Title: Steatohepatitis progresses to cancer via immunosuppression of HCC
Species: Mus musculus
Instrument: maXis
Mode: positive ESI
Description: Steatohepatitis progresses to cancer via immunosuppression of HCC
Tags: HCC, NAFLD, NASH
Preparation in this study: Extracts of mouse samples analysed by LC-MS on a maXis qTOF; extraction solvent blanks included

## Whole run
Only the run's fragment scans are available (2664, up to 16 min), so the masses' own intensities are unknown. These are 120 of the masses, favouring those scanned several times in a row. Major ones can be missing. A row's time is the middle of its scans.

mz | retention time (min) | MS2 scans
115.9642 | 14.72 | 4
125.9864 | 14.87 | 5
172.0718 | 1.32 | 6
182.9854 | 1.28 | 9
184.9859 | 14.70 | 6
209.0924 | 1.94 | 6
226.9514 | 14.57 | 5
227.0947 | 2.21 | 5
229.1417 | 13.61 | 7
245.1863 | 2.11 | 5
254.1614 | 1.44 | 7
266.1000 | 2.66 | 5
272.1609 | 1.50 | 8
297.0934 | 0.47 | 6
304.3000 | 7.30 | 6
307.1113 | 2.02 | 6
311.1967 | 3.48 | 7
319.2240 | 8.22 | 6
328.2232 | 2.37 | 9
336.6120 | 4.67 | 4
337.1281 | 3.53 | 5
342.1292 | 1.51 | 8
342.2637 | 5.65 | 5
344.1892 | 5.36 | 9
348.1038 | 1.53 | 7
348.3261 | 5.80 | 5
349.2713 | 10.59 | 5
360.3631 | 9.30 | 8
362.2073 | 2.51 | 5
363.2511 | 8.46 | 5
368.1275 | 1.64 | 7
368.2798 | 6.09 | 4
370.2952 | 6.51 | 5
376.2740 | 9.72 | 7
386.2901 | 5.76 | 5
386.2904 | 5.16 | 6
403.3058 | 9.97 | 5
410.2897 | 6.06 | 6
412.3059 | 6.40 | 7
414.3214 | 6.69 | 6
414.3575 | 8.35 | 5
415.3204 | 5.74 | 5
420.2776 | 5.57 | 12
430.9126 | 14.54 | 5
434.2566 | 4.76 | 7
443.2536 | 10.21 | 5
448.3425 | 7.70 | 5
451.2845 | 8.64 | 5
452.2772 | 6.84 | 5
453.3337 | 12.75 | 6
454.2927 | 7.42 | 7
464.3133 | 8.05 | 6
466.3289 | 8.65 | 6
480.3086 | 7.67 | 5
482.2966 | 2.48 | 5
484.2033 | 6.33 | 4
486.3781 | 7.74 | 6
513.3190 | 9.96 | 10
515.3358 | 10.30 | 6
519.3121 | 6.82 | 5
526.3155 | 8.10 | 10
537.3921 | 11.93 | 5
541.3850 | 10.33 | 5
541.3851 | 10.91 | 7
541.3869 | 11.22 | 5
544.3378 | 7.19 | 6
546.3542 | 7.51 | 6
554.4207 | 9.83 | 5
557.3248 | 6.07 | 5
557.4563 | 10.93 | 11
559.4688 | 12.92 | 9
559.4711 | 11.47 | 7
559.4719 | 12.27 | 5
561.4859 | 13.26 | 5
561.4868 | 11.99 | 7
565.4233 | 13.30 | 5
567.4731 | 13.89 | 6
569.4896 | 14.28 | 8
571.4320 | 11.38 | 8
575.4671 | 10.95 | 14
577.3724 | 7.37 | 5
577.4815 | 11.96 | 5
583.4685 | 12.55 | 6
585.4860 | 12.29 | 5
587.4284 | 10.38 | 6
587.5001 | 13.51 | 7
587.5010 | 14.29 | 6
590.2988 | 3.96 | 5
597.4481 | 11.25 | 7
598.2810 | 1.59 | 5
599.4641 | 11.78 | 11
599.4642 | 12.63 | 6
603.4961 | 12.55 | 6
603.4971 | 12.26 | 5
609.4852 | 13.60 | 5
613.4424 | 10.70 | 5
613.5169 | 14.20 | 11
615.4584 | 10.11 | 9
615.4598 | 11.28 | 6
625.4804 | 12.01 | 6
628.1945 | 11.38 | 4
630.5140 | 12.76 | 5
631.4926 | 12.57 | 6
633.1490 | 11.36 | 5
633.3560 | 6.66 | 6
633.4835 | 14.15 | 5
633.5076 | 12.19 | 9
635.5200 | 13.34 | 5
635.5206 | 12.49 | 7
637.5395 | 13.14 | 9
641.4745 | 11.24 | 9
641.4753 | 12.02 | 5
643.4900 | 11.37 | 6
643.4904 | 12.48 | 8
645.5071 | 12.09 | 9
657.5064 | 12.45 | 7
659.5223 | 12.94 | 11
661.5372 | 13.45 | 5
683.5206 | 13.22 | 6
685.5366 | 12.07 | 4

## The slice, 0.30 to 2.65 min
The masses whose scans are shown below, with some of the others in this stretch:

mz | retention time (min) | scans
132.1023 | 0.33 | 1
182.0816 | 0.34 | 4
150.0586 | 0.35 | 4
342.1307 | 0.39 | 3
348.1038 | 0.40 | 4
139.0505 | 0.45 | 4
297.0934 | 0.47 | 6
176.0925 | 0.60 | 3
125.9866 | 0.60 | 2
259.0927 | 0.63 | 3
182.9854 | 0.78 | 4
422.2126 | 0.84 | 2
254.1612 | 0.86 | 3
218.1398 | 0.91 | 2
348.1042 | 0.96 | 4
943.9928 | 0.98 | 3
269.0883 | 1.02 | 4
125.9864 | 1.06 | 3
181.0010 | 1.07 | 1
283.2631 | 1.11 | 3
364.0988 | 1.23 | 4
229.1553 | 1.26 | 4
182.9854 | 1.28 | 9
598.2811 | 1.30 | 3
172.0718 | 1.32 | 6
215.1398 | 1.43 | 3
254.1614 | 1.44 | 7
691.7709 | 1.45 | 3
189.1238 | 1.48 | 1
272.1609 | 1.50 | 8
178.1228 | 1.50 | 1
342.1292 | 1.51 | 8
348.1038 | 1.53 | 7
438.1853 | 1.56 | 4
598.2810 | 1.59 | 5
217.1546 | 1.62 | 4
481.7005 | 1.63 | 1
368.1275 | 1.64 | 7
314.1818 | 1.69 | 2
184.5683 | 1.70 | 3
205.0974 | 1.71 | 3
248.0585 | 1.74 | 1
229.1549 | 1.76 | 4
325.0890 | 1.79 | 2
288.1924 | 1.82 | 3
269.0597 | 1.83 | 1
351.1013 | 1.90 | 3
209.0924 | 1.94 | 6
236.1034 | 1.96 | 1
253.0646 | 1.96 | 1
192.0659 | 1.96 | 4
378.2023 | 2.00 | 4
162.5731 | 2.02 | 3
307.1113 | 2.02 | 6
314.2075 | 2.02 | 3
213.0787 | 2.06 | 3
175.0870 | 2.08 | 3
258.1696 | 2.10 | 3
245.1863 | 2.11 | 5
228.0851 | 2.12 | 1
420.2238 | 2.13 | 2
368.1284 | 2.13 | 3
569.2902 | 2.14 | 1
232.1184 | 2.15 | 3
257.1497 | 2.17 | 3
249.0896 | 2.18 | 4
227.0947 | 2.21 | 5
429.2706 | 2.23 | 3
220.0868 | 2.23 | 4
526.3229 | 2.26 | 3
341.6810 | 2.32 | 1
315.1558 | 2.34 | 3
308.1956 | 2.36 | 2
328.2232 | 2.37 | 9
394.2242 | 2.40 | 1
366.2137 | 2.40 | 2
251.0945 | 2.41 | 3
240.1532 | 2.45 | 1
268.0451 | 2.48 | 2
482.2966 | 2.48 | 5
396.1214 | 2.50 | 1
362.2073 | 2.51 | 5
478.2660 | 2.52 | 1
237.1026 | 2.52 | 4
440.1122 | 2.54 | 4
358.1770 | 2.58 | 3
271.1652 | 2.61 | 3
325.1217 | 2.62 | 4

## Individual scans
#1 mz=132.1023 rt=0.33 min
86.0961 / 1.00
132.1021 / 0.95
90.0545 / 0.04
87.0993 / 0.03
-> C6H14NO2+; most likely C6H13NO2 as [M+H]+. No structure assigned. Confidence 0.99.
Chance of each structure for C6H13NO2 [M+H]+: 0.05 2-(propylamino)propanoic acid, CCCNC(C)C(=O)O | 0.05 Leucine, CC(C)CC(N)C(=O)O | 0.90 none of these
Peak assignments: m/z 86.0961 C5H12N+ loss of CH2O2 | m/z 90.0545 C3H8NO2+ loss of C3H6 | m/z 132.1021 C6H14NO2+ precursor

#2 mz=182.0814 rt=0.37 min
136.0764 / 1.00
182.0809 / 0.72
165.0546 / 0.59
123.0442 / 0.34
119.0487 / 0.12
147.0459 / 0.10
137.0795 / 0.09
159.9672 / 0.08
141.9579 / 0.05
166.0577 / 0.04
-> [M+H]+ of Tyrosine (C9H11NO3); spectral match. NC(Cc1ccc(O)cc1)C(=O)O.
Peak assignments: m/z 119.0487 C8H7O+ loss of CH5NO2 | m/z 123.0442 C7H7O2+ loss of C2H5NO | m/z 136.0764 C8H10NO+ loss of CH2O2 | m/z 165.0546 C9H9O3+ loss of NH3 | m/z 182.0809 C9H12NO3+ precursor

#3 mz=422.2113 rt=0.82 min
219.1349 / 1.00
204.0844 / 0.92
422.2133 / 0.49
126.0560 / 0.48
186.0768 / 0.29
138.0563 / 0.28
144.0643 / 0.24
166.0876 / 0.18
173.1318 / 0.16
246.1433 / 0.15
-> C17H32N3O9+; most likely C17H31N3O9 as [M+H]+. No structure assigned. This scan alone may not settle the call. Confidence 0.78.
Chance of each structure for C17H31N3O9 [M+H]+: 0.12 CC(=O)NC1C(OC(C)C(N)C(=O)NC(C(=O)O)C(C)C)OC(CO)C(O)C1O (in silico) | 0.88 none of these
Peak assignments: m/z 126.0560 C6H8NO2+ | m/z 138.0563 C7H8NO2+ | m/z 144.0643 C6H10NO3+ | m/z 166.0876 C9H12NO2+ | m/z 173.1318 C13H17+ | m/z 186.0768 C8H12NO4+ | m/z 204.0844 C8H14NO5+ | m/z 219.1349 C9H19N2O4+ | m/z 246.1433 C10H20N3O4+ loss of C7H12O5 | m/z 422.2133 C17H32N3O9+ precursor

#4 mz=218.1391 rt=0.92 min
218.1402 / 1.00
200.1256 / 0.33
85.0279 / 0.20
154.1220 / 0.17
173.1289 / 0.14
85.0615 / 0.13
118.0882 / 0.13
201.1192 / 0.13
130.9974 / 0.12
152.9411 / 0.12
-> Tentative composition C10H20NO4+.

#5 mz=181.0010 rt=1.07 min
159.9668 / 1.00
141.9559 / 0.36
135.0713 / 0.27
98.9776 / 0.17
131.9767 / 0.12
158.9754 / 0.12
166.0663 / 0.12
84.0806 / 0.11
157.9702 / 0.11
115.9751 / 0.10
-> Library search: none. Formula: undetermined.

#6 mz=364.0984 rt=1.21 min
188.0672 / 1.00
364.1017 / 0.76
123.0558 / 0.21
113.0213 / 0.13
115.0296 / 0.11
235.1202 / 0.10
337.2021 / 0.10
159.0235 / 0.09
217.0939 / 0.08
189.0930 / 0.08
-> C12H18N3O10+; most likely C12H17N3O10 as [M+H]+. No structure assigned. This scan alone may not settle the call. Confidence 0.91.
Chance of each structure for C12H17N3O10 [M+H]+: 0.43 O=C(O)C1OC(OCCn2c([N+](=O)[O-])cnc2CO)C(O)C(O)C1O | 0.07 O=C(O)C1OC(OCc2ncc([N+](=O)[O-])n2CCO)C(O)C(O)C1O (in silico) | 0.50 none of these
Peak assignments: m/z 123.0558 C6H7N2O+ | m/z 188.0672 C6H10N3O4+ loss of C6H8O6 | m/z 364.1017 C12H18N3O10+ precursor

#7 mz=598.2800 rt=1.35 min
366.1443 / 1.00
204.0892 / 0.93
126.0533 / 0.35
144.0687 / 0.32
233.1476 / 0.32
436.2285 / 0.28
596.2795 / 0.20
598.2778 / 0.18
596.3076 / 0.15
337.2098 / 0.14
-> C24H44N3O14+; most likely C24H43N3O14 as [M+H]+. No structure assigned. This scan alone may not settle the call. Confidence 0.85.
Chance of each structure for C24H43N3O14 [M+H]+: 0.09 CCC(C)C(NC(=O)C(N)C(C)OC1OC(CO)C(O)C(OC2OC(CO)C(O)C(O)C2O)C1NC(C)=O)C(=O)O (in silico) | 0.03 CC(=O)NC1C(OC(C)C(N)C(=O)NC(CC(C)C)C(=O)O)OC(CO)C(O)C1OC1OC(CO)C(O)C(O)C1O (in silico) | 0.88 none of these
Peak assignments: m/z 126.0533 C6H8NO2+ | m/z 233.1476 C10H21N2O4+ | m/z 337.2098 C18H29N2O4+ | m/z 436.2285 C18H34N3O9+ loss of C6H10O5 | m/z 598.2778 C24H44N3O14+ precursor

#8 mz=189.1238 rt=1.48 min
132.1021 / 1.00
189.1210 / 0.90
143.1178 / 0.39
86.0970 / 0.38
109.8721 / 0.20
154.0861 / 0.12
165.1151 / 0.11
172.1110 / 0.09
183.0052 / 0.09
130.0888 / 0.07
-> C8H17N2O3+; most likely C8H16N2O3 as [M+H]+. No structure assigned. Confidence 0.95.
Peak assignments: m/z 86.0970 C5H12N+ loss of C3H5NO3 | m/z 132.1021 C6H14NO2+ loss of C2H3NO | m/z 143.1178 C7H15N2O+ loss of CH2O2 | m/z 154.0861 C8H12NO2+ loss of H2O + NH3 | m/z 189.1210 C8H17N2O3+ precursor

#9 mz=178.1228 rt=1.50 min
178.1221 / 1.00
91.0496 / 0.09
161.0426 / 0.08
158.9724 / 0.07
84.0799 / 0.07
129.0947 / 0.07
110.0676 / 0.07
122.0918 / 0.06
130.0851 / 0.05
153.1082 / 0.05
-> Tentative composition C11H16NO+. This scan alone may not settle the call.

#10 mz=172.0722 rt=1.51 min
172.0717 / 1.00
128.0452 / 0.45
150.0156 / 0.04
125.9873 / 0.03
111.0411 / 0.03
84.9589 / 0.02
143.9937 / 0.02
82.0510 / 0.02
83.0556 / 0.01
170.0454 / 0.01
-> Metronidazole, Cc1ncc([N+](=O)[O-])n1CCO; C6H9N3O3, [M+H]+. No standard was run. This scan alone may not settle the call. Confidence 0.91.
Chance of each structure for C6H9N3O3 [M+H]+: 0.91 Metronidazole, Cc1ncc([N+](=O)[O-])n1CCO | 0.09 none of these
Peak assignments: m/z 128.0452 C4H6N3O2+ loss of C2H4O | m/z 172.0717 C6H10N3O3+ precursor

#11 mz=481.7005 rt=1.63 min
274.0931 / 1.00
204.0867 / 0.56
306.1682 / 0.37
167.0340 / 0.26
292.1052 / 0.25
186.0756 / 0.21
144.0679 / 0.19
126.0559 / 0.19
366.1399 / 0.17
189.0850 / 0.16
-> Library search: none. Formula: undetermined.

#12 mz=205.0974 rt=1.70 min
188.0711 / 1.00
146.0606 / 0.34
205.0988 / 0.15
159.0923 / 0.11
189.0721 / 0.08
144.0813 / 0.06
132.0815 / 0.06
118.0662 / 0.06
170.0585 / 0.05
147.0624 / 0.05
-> [M+H]+ of Tryptophan (C11H12N2O2); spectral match. NC(Cc1c[nH]c2ccccc12)C(=O)O Ambiguous: O=C(O)CNCc1c[nH]c2ccccc12 fits too.
Peak assignments: m/z 118.0662 C8H8N+ loss of C3H5NO2 | m/z 132.0815 C9H10N+ loss of C2H3NO2 | m/z 144.0813 C10H10N+ loss of CH3NO2 | m/z 146.0606 C9H8NO+ loss of C2H5NO | m/z 159.0923 C10H11N2+ loss of CH2O2 | m/z 170.0585 C11H8NO+ loss of H2O + NH3 | m/z 188.0711 C11H10NO2+ loss of NH3 | m/z 205.0988 C11H13N2O2+ precursor

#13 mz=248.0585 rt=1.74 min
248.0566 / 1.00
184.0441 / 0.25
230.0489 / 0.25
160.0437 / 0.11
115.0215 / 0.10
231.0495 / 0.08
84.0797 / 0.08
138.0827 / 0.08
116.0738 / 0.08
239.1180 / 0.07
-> Tentative composition C9H14NO5S+.

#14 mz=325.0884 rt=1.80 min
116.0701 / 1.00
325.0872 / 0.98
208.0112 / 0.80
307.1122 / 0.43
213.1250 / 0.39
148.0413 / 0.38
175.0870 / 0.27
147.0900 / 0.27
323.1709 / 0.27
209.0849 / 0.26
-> C11H21N2O5S2+; most likely C11H20N2O5S2 as [M+H]+. No structure assigned. This scan alone may not settle the call. Confidence 0.76.
Peak assignments: m/z 116.0701 C5H10NO2+ | m/z 147.0900 C9H11N2+ | m/z 148.0413 C5H10NO2S+ loss of C6H11NO3S | m/z 175.0870 C10H11N2O+ | m/z 208.0112 C6H10NO3S2+ loss of C5H11NO2 | m/z 209.0849 C8H17O4S+ loss of C3H4N2OS | m/z 213.1250 C10H17N2O3+ loss of CH4O2S2 | m/z 325.0872 C11H21N2O5S2+ precursor

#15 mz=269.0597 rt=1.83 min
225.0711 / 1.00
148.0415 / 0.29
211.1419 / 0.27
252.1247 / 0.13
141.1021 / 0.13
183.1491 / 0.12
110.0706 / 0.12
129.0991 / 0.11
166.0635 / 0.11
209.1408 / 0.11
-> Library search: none. Tentative formulas, best first: C11H13N2O4S+ 0.19. Mass differences fit CO2 to 225.0711.

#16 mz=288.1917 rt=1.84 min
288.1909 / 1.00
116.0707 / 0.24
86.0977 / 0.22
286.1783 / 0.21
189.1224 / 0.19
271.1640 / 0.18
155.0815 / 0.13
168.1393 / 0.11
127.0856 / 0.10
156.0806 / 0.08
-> Tentative composition C13H26N3O4+. Confidence 0.66.
Peak assignments: m/z 86.0977 C5H12N+ | m/z 116.0707 C5H10NO2+ loss of C8H16N2O2 | m/z 127.0856 C6H11N2O+ loss of C7H15NO3 | m/z 155.0815 C7H11N2O2+ loss of C6H15NO2 | m/z 156.0806 C11H10N+ | m/z 168.1393 C10H18NO+ loss of C3H8N2O3 | m/z 189.1224 C8H17N2O3+ loss of C5H9NO | m/z 271.1640 C13H23N2O4+ loss of NH3 | m/z 288.1909 C13H26N3O4+ precursor

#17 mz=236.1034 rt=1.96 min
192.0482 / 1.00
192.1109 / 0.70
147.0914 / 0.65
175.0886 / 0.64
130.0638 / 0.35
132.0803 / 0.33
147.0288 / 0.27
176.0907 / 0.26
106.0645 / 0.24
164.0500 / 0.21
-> Tentative composition C11H14N3O3+. This scan alone may not settle the call. Confidence 0.79.
Peak assignments: m/z 106.0645 C7H8N+ loss of C4H6N2O3 | m/z 130.0638 C9H8N+ loss of C2H6N2O3 | m/z 132.0803 C9H10N+ loss of C2H4N2O3 | m/z 147.0914 C9H11N2+ loss of C2H3NO3 | m/z 192.1109 C10H14N3O+ loss of CO2

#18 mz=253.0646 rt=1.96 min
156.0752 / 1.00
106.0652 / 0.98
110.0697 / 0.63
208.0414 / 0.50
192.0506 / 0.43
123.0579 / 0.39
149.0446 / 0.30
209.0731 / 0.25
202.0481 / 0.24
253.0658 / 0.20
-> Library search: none. Formula: undetermined. Mass differences fit CO2 to 209.0731, CH3NO to 208.0414.

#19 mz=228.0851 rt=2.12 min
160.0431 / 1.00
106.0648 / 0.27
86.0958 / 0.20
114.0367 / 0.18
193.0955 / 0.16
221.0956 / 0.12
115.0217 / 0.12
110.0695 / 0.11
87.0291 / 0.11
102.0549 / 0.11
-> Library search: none. Formula: undetermined. Low-mass fragments fit 102.0549 C4H8NO2+, 86.0958 C5H12N+. Commonly read as 86.0958 (leucine or isoleucine immonium), though other structures fit.

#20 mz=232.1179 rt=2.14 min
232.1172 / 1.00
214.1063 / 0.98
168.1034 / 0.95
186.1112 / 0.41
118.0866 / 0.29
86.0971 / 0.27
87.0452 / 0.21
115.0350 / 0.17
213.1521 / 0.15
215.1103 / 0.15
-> C10H18NO5+; most likely C10H17NO5 as [M+H]+. No structure assigned. Confidence 0.76.
Peak assignments: m/z 86.0971 C5H12N+ loss of C5H6O5 | m/z 87.0452 C4H7O2+ loss of C6H11NO3 | m/z 118.0866 C5H12NO2+ loss of C5H6O3 | m/z 168.1034 C9H14NO2+ loss of CH2O2 + H2O | m/z 186.1112 C9H16NO3+ loss of CH2O2 | m/z 214.1063 C10H16NO4+ loss of H2O | m/z 232.1172 C10H18NO5+ precursor

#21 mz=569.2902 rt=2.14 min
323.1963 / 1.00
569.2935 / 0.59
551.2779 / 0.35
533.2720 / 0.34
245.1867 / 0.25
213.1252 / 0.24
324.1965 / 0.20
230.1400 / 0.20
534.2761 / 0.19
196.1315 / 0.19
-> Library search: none. Formula: undetermined. Mass differences fit H2O to 551.2779, 2 H2O to 533.2720, C12H20O10 to 245.1867.

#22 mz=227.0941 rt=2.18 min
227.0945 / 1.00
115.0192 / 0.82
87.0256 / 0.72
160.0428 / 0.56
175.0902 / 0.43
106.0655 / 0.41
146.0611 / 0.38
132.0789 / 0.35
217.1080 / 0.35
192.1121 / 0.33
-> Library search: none. Formula: undetermined. Low-mass fragments fit 106.0655 C7H8N+.

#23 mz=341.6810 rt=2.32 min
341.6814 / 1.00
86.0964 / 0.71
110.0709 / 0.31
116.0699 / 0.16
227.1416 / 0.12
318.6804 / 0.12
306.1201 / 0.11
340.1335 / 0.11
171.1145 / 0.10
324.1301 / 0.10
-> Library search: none. Formula: undetermined. Low-mass fragments fit 116.0699 C5H10NO2+, 86.0964 C5H12N+. Commonly read as 86.0964 (leucine or isoleucine immonium), though other structures fit.

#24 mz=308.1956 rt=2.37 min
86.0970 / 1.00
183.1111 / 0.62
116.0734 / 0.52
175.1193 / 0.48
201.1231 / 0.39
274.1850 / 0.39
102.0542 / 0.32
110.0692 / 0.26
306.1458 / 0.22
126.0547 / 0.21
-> Tentative composition C16H26N3O3+. This scan alone may not settle the call. Confidence 0.72.
Peak assignments: m/z 86.0970 C5H12N+ | m/z 102.0542 C4H8NO2+ | m/z 126.0547 C6H8NO2+ loss of C10H18N2O | m/z 183.1111 C9H15N2O2+ loss of C7H11NO | m/z 201.1231 C9H17N2O3+ loss of C7H9N

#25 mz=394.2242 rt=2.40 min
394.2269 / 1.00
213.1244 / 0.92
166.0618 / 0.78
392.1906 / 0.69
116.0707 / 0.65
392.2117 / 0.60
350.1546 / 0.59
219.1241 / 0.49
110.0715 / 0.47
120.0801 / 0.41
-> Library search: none. Formula: undetermined. Low-mass fragments fit 116.0707 C5H10NO2+.

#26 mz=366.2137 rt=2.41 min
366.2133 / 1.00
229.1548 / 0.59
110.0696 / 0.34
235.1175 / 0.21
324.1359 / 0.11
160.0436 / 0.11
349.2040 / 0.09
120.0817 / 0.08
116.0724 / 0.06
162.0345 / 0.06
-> Tentative composition C17H28N5O4+. Confidence 0.58.
Chance of each structure for C17H27N5O4 [M+H]+: 0.17 CC(C)CC(NC(=O)C1CCCN1C(=O)C(N)Cc1cnc[nH]1)C(=O)O | 0.08 CCC(C)C(NC(=O)C1CCCN1C(=O)C(N)Cc1cnc[nH]1)C(=O)O | 0.05 COC(=O)C(NC(=O)C1CCCN1C(=O)C(N)Cc1cnc[nH]1)C(C)C (in silico) | 0.70 none of these
Peak assignments: m/z 110.0696 C5H8N3+ | m/z 120.0817 C8H10N+ | m/z 229.1548 C11H21N2O3+ loss of C6H7N3O | m/z 235.1175 C11H15N4O2+ loss of C6H13NO2 | m/z 366.2133 C17H28N5O4+ precursor

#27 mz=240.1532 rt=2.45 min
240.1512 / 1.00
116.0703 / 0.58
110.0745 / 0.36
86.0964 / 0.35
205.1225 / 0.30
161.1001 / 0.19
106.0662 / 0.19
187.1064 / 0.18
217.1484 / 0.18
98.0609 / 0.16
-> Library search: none. Formula: undetermined. Low-mass fragments fit 86.0964 C5H12N+. Commonly read as 86.0964 (leucine or isoleucine immonium), though other structures fit.

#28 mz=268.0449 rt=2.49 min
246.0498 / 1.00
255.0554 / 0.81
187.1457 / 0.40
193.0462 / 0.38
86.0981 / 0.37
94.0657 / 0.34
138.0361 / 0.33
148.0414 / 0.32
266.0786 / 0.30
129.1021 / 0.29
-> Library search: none. Formula: undetermined. Low-mass fragments fit 94.0657 C6H8N+.

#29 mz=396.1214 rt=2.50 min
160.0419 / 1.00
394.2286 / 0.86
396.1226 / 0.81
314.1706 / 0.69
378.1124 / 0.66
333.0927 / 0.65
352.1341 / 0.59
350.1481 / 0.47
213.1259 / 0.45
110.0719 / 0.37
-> C17H22N3O6S+; most likely C17H21N3O6S as [M+H]+. No structure assigned. Confidence 0.78.
Peak assignments: m/z 110.0719 C5H8N3+ | m/z 160.0419 C6H10NO2S+ | m/z 333.0927 C16H17N2O4S+ loss of CH5NO2 | m/z 352.1341 C16H22N3O4S+ loss of CO2 | m/z 378.1124 C17H20N3O5S+ loss of H2O | m/z 396.1226 C17H22N3O6S+ precursor

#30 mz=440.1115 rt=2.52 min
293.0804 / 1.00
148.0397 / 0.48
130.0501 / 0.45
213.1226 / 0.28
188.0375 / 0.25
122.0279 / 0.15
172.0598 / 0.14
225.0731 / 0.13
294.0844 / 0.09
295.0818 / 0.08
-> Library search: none. Tentative formulas, best first: C18H22N3O8S+ 0.19.

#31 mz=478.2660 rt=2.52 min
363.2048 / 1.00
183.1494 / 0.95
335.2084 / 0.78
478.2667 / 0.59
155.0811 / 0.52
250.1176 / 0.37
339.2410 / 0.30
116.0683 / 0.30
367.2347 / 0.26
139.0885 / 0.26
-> C23H36N5O6+; most likely C23H35N5O6 as [M+H]+. No structure assigned. This scan alone may not settle the call. Confidence 0.73.
Peak assignments: m/z 155.0811 C7H11N2O2+ | m/z 183.1494 C10H19N2O+ | m/z 250.1176 C12H16N3O3+ | m/z 367.2347 C18H31N4O4+ loss of C5H5NO2 | m/z 478.2667 C23H36N5O6+ precursor

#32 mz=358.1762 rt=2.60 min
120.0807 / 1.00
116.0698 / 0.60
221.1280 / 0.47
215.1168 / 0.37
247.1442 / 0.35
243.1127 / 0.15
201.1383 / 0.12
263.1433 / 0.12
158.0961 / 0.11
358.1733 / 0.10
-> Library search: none. Tentative formulas, best first: C19H24N3O4+ 0.37. Low-mass fragments fit 116.0698 C5H10NO2+.

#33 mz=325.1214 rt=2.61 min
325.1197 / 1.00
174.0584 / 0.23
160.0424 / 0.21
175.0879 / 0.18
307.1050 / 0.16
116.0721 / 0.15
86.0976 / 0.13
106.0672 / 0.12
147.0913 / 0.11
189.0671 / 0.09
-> Tentative composition C15H21N2O4S+. Confidence 0.75.
Peak assignments: m/z 86.0976 C5H12N+ | m/z 106.0672 C4H12NS+ | m/z 116.0721 C5H10NO2+ | m/z 147.0913 C9H11N2+ loss of C6H10O4S | m/z 160.0424 C6H10NO2S+ loss of C9H11NO2 | m/z 174.0584 C7H12NO2S+ loss of C8H9NO2 | m/z 325.1197 C15H21N2O4S+ precursor

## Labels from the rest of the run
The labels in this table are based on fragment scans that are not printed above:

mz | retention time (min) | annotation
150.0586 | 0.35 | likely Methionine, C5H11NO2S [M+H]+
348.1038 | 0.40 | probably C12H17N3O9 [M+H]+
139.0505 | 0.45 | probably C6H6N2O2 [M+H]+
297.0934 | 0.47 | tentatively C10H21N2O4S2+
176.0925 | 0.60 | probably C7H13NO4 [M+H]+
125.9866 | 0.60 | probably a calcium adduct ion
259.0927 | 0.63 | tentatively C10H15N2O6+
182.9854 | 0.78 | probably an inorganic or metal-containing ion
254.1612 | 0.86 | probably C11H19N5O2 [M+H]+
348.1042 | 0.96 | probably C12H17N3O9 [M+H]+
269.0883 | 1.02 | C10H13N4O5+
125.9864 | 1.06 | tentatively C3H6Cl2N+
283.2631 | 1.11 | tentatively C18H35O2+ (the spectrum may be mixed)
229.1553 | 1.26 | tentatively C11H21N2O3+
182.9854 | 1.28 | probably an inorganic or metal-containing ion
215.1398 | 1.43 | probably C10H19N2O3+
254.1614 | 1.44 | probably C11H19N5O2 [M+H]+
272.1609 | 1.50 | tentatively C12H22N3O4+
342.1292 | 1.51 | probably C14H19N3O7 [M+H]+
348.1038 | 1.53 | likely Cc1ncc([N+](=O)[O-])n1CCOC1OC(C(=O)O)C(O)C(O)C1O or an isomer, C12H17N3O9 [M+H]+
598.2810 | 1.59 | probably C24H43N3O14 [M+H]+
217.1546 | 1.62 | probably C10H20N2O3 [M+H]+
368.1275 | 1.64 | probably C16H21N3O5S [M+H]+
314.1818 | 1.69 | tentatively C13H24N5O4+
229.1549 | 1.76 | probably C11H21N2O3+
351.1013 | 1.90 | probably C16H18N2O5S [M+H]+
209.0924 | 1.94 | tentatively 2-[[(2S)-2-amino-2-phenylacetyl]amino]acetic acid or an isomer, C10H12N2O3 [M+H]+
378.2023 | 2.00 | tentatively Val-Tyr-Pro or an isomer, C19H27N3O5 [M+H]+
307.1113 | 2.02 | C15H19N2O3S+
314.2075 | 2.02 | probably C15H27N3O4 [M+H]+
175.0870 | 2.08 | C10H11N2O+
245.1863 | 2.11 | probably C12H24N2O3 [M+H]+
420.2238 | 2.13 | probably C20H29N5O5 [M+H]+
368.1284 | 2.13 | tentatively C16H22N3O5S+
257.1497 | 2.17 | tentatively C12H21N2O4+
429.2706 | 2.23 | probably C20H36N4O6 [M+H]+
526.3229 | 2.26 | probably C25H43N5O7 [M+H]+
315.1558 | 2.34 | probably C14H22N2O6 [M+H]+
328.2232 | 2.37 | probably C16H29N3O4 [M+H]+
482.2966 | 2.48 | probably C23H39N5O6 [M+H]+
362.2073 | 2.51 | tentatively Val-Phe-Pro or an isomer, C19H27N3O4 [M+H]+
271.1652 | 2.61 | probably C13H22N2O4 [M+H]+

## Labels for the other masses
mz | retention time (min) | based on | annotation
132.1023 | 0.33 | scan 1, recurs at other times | probably C6H13NO2 [M+H]+ (perhaps background, or a peak's tail)
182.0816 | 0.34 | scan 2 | putatively Tyrosine, C9H11NO3 [M+H]+
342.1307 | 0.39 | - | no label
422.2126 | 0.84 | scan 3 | probably C17H31N3O9 [M+H]+
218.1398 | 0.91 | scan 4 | tentatively C10H20NO4+
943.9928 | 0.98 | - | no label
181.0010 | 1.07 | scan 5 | no label
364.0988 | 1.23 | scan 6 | probably C12H17N3O10 [M+H]+
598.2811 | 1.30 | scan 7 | probably C24H43N3O14 [M+H]+
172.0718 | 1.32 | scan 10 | likely Metronidazole, C6H9N3O3 [M+H]+
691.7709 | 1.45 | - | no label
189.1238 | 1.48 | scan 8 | probably C8H16N2O3 [M+H]+
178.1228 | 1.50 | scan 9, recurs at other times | tentatively C11H16NO+ (perhaps background, or a peak's tail)
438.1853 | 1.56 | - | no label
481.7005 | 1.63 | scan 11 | no label
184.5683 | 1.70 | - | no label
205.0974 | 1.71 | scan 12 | putatively Tryptophan or an isomer, C11H12N2O2 [M+H]+
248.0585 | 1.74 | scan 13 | tentatively C9H14NO5S+
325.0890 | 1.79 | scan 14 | probably C11H20N2O5S2 [M+H]+
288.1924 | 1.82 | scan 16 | tentatively C13H26N3O4+
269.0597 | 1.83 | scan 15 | no label
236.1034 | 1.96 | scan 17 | tentatively C11H14N3O3+
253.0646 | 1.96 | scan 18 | no label
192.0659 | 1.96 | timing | probably [M+H-NH3]+ of the molecule that gives 209.0924 (C10H12N2O3)
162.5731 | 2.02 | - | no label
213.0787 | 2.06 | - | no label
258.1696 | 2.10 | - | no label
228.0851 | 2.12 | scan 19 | no label
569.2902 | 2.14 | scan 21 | no label
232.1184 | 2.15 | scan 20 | probably C10H17NO5 [M+H]+
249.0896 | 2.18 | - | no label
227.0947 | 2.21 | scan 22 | no label
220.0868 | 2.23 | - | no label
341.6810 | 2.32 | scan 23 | no label
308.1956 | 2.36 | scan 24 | tentatively C16H26N3O3+
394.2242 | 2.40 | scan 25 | no label
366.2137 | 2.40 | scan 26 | tentatively C17H28N5O4+
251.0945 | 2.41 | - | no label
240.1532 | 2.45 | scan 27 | no label
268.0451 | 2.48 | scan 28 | no label
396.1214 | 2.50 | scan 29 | probably C17H21N3O6S [M+H]+
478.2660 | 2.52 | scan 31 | probably C23H35N5O6 [M+H]+
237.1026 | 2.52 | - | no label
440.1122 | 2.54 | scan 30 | no label
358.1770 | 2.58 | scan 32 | no label
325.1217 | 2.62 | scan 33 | tentatively C15H21N2O4S+

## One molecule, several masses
- At 1.94 min, 2 masses probably come from one molecule, tentatively 2-[[(2S)-2-amino-2-phenylacetyl]amino]acetic acid or an isomer (C10H12N2O3): 209.0924 [M+H]+ and 192.0659 [M+H-NH3]+.